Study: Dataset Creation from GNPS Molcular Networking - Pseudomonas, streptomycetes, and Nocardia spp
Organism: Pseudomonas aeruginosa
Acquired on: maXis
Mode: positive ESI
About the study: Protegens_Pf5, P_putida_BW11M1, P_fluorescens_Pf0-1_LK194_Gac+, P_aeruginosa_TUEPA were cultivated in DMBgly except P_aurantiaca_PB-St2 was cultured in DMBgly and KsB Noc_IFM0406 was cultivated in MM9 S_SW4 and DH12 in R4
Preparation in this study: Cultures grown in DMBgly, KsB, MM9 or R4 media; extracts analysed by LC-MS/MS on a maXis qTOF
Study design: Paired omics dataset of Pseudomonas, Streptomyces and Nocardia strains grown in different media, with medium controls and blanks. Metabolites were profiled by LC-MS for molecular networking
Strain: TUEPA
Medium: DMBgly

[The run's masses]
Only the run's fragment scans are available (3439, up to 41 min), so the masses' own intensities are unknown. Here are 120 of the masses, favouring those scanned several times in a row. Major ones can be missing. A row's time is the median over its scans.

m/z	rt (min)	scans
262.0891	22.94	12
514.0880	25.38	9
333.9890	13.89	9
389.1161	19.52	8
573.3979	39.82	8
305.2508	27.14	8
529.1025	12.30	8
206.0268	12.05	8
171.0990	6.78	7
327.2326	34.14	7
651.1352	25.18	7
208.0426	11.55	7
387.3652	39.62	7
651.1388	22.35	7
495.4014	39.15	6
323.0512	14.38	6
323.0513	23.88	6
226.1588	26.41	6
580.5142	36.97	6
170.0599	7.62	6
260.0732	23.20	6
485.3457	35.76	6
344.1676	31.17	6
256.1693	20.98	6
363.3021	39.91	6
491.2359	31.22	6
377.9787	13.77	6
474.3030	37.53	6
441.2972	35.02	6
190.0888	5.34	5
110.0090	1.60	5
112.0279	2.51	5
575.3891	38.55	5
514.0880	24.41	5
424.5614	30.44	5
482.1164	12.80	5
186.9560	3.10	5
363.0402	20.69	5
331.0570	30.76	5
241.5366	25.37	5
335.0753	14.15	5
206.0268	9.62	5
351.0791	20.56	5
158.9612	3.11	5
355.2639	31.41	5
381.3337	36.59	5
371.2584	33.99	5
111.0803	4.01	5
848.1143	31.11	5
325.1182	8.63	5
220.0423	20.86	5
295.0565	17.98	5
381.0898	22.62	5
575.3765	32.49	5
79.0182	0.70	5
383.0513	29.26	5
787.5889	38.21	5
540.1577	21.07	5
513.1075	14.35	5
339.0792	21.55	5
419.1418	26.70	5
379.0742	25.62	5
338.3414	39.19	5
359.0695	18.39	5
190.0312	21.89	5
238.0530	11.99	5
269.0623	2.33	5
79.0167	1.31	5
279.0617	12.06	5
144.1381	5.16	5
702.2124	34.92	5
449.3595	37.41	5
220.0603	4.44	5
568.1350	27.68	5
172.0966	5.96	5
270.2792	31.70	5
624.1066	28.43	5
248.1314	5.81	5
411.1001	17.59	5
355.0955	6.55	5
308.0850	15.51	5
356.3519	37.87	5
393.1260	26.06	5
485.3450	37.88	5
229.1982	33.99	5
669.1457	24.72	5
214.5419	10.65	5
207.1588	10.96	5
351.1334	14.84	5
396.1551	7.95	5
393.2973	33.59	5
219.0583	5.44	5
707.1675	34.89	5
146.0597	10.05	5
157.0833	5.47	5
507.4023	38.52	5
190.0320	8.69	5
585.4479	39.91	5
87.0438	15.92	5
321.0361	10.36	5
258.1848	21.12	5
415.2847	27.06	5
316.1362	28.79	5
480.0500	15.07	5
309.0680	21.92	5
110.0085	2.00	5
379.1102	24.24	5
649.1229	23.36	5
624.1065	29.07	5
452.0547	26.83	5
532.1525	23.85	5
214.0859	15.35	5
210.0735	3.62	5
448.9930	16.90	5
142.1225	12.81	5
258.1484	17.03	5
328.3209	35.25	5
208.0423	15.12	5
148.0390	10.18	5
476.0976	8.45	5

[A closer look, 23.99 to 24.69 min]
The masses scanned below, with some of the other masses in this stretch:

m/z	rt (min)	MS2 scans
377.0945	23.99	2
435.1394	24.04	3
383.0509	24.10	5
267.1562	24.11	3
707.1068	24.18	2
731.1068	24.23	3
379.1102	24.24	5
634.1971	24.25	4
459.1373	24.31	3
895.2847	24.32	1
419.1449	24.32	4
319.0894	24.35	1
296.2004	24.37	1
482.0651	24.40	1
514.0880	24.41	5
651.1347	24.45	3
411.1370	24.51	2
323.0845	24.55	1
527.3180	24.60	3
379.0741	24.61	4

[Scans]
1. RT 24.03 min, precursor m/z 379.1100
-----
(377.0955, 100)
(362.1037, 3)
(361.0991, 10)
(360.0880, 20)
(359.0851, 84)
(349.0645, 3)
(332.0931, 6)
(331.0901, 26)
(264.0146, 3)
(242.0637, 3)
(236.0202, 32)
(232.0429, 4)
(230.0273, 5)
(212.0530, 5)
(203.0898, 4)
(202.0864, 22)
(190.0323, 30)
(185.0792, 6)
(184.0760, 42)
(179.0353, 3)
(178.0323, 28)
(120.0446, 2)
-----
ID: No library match. Tentative formulas, best first: C13H23N4O5S2+, score 0.62; C15H20N2NaO8+, score 0.09. Top candidate: [M+H]+ of C13H22N4O5S2.

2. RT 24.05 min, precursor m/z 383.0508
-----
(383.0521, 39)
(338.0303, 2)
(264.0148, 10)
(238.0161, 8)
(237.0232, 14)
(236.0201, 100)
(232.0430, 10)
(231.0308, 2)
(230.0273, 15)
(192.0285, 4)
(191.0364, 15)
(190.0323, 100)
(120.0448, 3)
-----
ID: Likely formula C19H14N2O3S2 ([M+H]+, ion C19H15N2O3S2+).
Candidates for C19H14N2O3S2 [M+H]+, with the chance of each:
- 0.08 O=C1N=C(c2ccccc2O)SC1Cc1csc(-c2ccccc2O)n1 (in silico)
- 0.03 O=C1N=C(c2ccc(O)cc2)SC1Cc1csc(-c2ccc(O)cc2)n1 (in silico)
- 0.89 other

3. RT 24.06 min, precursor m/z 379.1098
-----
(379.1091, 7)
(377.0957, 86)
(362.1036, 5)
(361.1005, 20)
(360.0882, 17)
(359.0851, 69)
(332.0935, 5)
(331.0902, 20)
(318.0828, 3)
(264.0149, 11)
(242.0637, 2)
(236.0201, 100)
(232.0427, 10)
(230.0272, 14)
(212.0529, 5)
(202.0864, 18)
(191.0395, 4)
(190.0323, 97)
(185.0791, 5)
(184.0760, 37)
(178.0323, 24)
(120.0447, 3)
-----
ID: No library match. Tentative formulas, best first: C13H23N4O5S2+, score 0.35. Mass differences fit H2O to 361.1005.

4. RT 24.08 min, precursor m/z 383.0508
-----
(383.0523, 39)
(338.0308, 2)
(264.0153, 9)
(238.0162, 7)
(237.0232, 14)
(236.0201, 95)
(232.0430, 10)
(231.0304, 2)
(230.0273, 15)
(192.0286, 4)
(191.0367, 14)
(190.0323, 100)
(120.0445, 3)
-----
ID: Likely formula C19H14N2O3S2 ([M+H]+, ion C19H15N2O3S2+).
Candidates for C19H14N2O3S2 [M+H]+, with the chance of each:
- 0.08 O=C1N=C(c2ccccc2O)SC1Cc1csc(-c2ccccc2O)n1 (in silico)
- 0.03 O=C1N=C(c2ccc(O)cc2)SC1Cc1csc(-c2ccc(O)cc2)n1 (in silico)
- 0.89 other

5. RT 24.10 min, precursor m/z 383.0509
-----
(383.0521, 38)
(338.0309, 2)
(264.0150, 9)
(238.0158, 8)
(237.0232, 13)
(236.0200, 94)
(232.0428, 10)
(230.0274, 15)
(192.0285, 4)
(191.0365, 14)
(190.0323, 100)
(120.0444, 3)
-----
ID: Likely formula C19H14N2O3S2 ([M+H]+, ion C19H15N2O3S2+).
Candidates for C19H14N2O3S2 [M+H]+, with the chance of each:
- 0.08 O=C1N=C(c2ccccc2O)SC1Cc1csc(-c2ccccc2O)n1 (in silico)
- 0.03 O=C1N=C(c2ccc(O)cc2)SC1Cc1csc(-c2ccc(O)cc2)n1 (in silico)
- 0.89 other

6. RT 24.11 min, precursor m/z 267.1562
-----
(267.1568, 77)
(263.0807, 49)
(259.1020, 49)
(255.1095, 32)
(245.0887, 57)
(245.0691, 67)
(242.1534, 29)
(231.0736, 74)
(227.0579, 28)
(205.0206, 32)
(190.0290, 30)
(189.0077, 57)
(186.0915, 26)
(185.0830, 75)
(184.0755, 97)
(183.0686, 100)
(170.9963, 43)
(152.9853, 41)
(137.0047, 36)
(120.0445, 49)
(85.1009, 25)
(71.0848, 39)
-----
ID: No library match. No confident formula. Fragments with one fitting formula: 85.1009 C6H13+.

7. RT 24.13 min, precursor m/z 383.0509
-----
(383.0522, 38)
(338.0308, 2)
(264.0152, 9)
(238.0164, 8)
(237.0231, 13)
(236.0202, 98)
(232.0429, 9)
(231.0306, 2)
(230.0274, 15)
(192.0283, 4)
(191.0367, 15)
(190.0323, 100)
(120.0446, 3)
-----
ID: Likely formula C19H14N2O3S2 ([M+H]+, ion C19H15N2O3S2+).
Candidates for C19H14N2O3S2 [M+H]+, with the chance of each:
- 0.08 O=C1N=C(c2ccccc2O)SC1Cc1csc(-c2ccccc2O)n1 (in silico)
- 0.03 O=C1N=C(c2ccc(O)cc2)SC1Cc1csc(-c2ccc(O)cc2)n1 (in silico)
- 0.89 other

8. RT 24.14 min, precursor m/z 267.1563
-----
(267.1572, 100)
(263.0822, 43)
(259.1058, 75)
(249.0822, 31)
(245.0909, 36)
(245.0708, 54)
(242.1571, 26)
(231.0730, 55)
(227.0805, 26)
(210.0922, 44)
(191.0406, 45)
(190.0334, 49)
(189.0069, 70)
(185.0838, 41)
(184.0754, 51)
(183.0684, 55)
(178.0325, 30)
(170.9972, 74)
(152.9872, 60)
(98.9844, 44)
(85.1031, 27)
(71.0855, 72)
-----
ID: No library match. No confident formula. Fragments with one fitting formula: 71.0855 C5H11+.

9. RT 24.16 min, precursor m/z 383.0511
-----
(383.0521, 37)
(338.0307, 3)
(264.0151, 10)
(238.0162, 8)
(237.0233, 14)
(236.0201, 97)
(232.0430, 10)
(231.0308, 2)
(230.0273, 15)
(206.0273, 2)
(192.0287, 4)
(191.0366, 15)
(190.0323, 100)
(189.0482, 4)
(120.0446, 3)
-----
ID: Likely formula C19H14N2O3S2 ([M+H]+, ion C19H15N2O3S2+).
Candidates for C19H14N2O3S2 [M+H]+, with the chance of each:
- 0.08 O=C1N=C(c2ccccc2O)SC1Cc1csc(-c2ccccc2O)n1 (in silico)
- 0.03 O=C1N=C(c2ccc(O)cc2)SC1Cc1csc(-c2ccc(O)cc2)n1 (in silico)
- 0.89 other

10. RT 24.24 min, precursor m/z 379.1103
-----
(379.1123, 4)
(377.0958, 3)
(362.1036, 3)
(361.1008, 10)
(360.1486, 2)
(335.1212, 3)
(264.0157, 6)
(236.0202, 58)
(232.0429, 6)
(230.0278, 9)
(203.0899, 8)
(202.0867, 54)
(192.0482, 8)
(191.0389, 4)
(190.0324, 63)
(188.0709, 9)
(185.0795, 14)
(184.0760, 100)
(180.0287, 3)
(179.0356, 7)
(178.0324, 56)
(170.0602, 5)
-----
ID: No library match. Tentative formulas, best first: C13H23N4O5S2+, score 0.23.

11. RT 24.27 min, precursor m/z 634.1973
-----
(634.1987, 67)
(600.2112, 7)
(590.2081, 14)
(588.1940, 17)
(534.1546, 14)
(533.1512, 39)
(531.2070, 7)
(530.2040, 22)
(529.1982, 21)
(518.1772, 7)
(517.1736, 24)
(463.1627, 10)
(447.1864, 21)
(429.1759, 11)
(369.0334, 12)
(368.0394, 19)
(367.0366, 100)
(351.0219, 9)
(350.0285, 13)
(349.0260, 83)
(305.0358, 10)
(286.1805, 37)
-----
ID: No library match. No confident formula. Mass differences fit CO2 to 590.2081, CH2O2 to 588.1940.

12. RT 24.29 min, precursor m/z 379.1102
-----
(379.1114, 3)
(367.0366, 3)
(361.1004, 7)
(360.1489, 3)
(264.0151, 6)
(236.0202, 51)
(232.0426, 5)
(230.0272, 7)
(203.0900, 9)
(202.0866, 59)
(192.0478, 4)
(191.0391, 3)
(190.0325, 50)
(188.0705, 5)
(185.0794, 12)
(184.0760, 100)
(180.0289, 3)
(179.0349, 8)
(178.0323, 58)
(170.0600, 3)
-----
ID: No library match. Tentative formulas, best first: C13H23N4O5S2+, score 0.26.

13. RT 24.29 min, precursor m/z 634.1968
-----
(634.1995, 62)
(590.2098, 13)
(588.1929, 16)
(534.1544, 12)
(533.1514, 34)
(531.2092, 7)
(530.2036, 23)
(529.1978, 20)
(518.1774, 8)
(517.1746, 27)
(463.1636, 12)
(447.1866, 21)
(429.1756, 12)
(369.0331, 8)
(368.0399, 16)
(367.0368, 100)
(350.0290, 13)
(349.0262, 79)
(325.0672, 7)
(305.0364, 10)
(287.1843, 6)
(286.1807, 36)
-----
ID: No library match. No confident formula. Mass differences fit CO2 to 590.2098, CH2O2 to 588.1929.

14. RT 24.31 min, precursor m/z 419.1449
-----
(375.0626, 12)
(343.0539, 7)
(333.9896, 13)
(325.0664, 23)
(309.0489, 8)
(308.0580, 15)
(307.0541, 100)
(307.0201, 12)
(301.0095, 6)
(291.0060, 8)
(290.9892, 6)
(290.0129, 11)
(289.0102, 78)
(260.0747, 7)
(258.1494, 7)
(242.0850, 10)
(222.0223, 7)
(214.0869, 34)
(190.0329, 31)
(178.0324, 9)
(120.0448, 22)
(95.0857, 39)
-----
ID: Tentative composition C21H27N2O3S2+. Another ion of the same compound would help confirm this.

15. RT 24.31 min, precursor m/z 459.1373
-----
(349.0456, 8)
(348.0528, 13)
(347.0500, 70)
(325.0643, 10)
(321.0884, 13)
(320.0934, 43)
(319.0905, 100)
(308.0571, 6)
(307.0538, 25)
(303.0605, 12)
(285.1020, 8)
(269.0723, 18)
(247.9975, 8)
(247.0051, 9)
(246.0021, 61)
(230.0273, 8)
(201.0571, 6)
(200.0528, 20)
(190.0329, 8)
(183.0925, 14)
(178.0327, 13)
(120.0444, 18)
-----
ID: Likely formula C21H28N2O4S2 ([M+Na]+, ion C21H28N2NaO4S2+). Another ion of the same compound would help confirm this.

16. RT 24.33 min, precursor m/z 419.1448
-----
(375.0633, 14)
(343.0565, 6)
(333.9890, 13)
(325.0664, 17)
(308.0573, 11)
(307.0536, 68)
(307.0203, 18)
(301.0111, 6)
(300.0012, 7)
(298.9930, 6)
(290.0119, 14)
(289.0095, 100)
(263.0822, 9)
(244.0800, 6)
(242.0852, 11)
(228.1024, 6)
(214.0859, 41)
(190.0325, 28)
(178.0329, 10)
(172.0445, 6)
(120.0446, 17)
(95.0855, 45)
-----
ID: Tentative composition C21H27N2O3S2+. Another ion of the same compound would help confirm this.

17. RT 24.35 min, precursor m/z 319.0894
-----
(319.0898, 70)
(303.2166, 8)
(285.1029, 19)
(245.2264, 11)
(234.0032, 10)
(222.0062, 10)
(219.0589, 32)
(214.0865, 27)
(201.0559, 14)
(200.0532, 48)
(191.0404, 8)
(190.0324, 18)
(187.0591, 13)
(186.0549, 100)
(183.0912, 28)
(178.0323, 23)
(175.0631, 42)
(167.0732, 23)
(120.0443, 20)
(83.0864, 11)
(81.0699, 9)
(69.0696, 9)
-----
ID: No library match. No confident formula. Mass differences fit H2S to 285.1029. Fragments with one fitting formula: 81.0699 C6H9+, 69.0696 C5H9+.

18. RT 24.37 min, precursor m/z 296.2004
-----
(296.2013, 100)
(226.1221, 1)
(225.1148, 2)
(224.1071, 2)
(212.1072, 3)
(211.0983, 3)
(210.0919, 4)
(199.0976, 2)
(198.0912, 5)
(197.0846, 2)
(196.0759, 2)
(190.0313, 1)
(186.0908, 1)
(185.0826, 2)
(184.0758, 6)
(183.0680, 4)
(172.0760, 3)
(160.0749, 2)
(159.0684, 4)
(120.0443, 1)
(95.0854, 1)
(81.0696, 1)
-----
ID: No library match. Tentative formulas, best first: C20H26NO+, score 0.74. Top candidate: [M+H]+ of C20H25NO. Fragments with one fitting formula: 95.0854 C7H11+, 81.0696 C6H9+.

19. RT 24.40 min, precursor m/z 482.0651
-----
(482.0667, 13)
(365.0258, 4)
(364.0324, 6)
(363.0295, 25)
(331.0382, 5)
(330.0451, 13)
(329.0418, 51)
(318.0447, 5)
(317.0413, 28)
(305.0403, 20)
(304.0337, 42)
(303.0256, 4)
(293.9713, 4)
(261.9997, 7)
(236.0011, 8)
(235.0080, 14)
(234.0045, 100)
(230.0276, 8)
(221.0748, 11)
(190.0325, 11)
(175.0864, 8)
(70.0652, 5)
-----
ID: Likely formula C23H19N3O3S3 ([M+H]+, ion C23H20N3O3S3+).

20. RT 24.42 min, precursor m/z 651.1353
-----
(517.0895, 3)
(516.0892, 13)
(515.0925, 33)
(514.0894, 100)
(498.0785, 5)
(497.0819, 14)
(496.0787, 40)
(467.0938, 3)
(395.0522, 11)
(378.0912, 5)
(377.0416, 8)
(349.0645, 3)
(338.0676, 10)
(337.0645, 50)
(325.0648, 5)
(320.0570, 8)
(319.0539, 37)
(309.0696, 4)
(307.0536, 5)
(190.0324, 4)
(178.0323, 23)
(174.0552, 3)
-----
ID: [M+H]+ of C34H26N4O6S2; a weak lead is Cn1c(SSc2c(C(=O)Nc3ccccc3C(=O)O)c3ccccc3n2C)c(C(=O)Nc2ccccc2C(=O)O)c2ccccc21 or something close to it.
Candidates for C34H26N4O6S2 [M+H]+, with the chance of each:
- 0.14 Cn1c(SSc2c(C(=O)Nc3ccccc3C(=O)O)c3ccccc3n2C)c(C(=O)Nc2ccccc2C(=O)O)c2ccccc21
- 0.86 other

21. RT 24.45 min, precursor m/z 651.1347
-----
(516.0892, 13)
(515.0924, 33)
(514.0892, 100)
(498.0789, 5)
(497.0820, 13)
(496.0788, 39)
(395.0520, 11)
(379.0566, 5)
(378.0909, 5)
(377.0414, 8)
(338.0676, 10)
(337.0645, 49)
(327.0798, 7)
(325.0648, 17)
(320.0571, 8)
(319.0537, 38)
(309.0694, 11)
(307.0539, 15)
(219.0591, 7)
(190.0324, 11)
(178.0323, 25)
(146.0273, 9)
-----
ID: [M+H]+ of C34H26N4O6S2; a weak lead is Cn1c(SSc2c(C(=O)Nc3ccccc3C(=O)O)c3ccccc3n2C)c(C(=O)Nc2ccccc2C(=O)O)c2ccccc21 or something close to it.
Candidates for C34H26N4O6S2 [M+H]+, with the chance of each:
- 0.14 Cn1c(SSc2c(C(=O)Nc3ccccc3C(=O)O)c3ccccc3n2C)c(C(=O)Nc2ccccc2C(=O)O)c2ccccc21
- 0.86 other

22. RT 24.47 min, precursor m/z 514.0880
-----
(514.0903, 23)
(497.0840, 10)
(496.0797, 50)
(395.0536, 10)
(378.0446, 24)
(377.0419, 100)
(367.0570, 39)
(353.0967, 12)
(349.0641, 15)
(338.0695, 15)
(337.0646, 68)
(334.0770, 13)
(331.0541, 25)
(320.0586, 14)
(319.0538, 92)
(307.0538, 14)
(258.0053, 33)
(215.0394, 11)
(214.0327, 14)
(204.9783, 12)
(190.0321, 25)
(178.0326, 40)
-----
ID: Level 4: C16H14F2N9O9+.

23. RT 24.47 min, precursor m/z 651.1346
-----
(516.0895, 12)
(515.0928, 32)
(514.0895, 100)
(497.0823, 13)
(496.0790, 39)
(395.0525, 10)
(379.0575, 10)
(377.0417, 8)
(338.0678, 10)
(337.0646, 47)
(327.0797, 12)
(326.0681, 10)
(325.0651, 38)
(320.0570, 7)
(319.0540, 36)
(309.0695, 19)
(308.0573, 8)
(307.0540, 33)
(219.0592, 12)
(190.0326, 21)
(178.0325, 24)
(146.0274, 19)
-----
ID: [M+H]+ of C34H26N4O6S2; a weak lead is Cn1c(SSc2c(C(=O)Nc3ccccc3C(=O)O)c3ccccc3n2C)c(C(=O)Nc2ccccc2C(=O)O)c2ccccc21 or something close to it.
Candidates for C34H26N4O6S2 [M+H]+, with the chance of each:
- 0.14 Cn1c(SSc2c(C(=O)Nc3ccccc3C(=O)O)c3ccccc3n2C)c(C(=O)Nc2ccccc2C(=O)O)c2ccccc21
- 0.86 other

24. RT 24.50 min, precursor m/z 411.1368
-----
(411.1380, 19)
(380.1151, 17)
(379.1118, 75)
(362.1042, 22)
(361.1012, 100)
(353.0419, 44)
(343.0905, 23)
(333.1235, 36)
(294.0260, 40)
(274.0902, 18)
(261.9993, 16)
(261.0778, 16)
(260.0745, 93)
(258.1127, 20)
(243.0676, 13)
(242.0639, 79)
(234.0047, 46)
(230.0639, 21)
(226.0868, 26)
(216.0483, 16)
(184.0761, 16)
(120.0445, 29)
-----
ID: Likely formula C22H22N2O4S ([M+H]+, ion C22H23N2O4S+).

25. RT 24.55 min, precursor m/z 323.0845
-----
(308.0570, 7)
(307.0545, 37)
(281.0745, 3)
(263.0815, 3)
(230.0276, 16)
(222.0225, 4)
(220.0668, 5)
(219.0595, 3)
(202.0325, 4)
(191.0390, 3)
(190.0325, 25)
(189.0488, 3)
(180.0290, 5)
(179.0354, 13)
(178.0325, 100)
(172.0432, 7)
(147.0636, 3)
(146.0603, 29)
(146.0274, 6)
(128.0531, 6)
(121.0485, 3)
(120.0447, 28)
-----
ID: Likely formula C18H14N2O2S ([M+H]+, ion C18H15N2O2S+).
Candidates for C18H14N2O2S [M+H]+, with the chance of each:
- 0.04 CC(Sc1nc2ccccc2o1)C(=O)c1c[nH]c2ccccc12
- 0.04 2-(8-hydroxyquinolin-2-yl)-3-phenyl-1,3-thiazolidin-4-one, O=C1CSC(c2ccc3cccc(O)c3n2)N1c1ccccc1
- 0.03 COc1ccc(C=C(C#N)c2nc3ccccc3s2)cc1OC
- 0.89 other

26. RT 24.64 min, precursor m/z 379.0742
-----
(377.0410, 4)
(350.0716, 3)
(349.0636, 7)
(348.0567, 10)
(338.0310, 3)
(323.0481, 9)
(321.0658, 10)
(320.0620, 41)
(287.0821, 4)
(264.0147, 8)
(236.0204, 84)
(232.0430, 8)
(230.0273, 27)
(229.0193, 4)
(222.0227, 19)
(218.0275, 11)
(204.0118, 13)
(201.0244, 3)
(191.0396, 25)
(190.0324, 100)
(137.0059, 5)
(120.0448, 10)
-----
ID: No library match. Tentative formulas, best first: C14H16N2NaO9+, score 0.11.

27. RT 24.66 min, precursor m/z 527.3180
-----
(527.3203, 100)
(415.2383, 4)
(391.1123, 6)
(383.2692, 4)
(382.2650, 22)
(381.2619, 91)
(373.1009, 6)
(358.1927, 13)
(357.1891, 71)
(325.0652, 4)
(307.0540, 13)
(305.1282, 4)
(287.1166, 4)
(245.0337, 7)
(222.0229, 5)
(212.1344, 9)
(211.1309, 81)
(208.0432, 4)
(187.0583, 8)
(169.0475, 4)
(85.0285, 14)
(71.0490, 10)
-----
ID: Likely Rha-C10-C10, CCCCCCCC(CC(=O)O)OC(=O)CC(CCCCCCC)OC1OC(C)C(O)C(O)C1O or a close isomer (C26H48O9, [M+Na]+). Likely class: Fatty Acyls.

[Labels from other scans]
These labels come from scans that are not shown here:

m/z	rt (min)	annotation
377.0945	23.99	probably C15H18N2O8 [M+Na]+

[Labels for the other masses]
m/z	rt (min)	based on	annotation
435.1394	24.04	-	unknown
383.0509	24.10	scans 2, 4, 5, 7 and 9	probably C19H14N2O3S2 [M+H]+
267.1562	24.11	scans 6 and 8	unknown
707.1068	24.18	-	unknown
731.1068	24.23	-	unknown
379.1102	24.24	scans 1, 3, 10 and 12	unknown
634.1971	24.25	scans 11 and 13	unknown
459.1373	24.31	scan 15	probably C21H28N2O4S2 [M+Na]+
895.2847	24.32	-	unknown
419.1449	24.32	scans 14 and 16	tentatively C21H27N2O3S2+
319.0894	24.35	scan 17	unknown
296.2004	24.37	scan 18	unknown
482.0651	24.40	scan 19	probably C23H19N3O3S3 [M+H]+
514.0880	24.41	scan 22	C16H14F2N9O9+
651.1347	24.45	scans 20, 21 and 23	tentatively Cn1c(SSc2c(C(=O)Nc3ccccc3C(=O)O)c3ccccc3n2C)c(C(=O)Nc2ccccc2C(=O)O)c2ccccc21 or an isomer, C34H26N4O6S2 [M+H]+
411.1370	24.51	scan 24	probably C22H22N2O4S [M+H]+
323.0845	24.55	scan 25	probably C18H14N2O2S [M+H]+
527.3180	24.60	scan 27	likely Rha-C10-C10 or an isomer, C26H48O9 [M+Na]+
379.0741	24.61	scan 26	unknown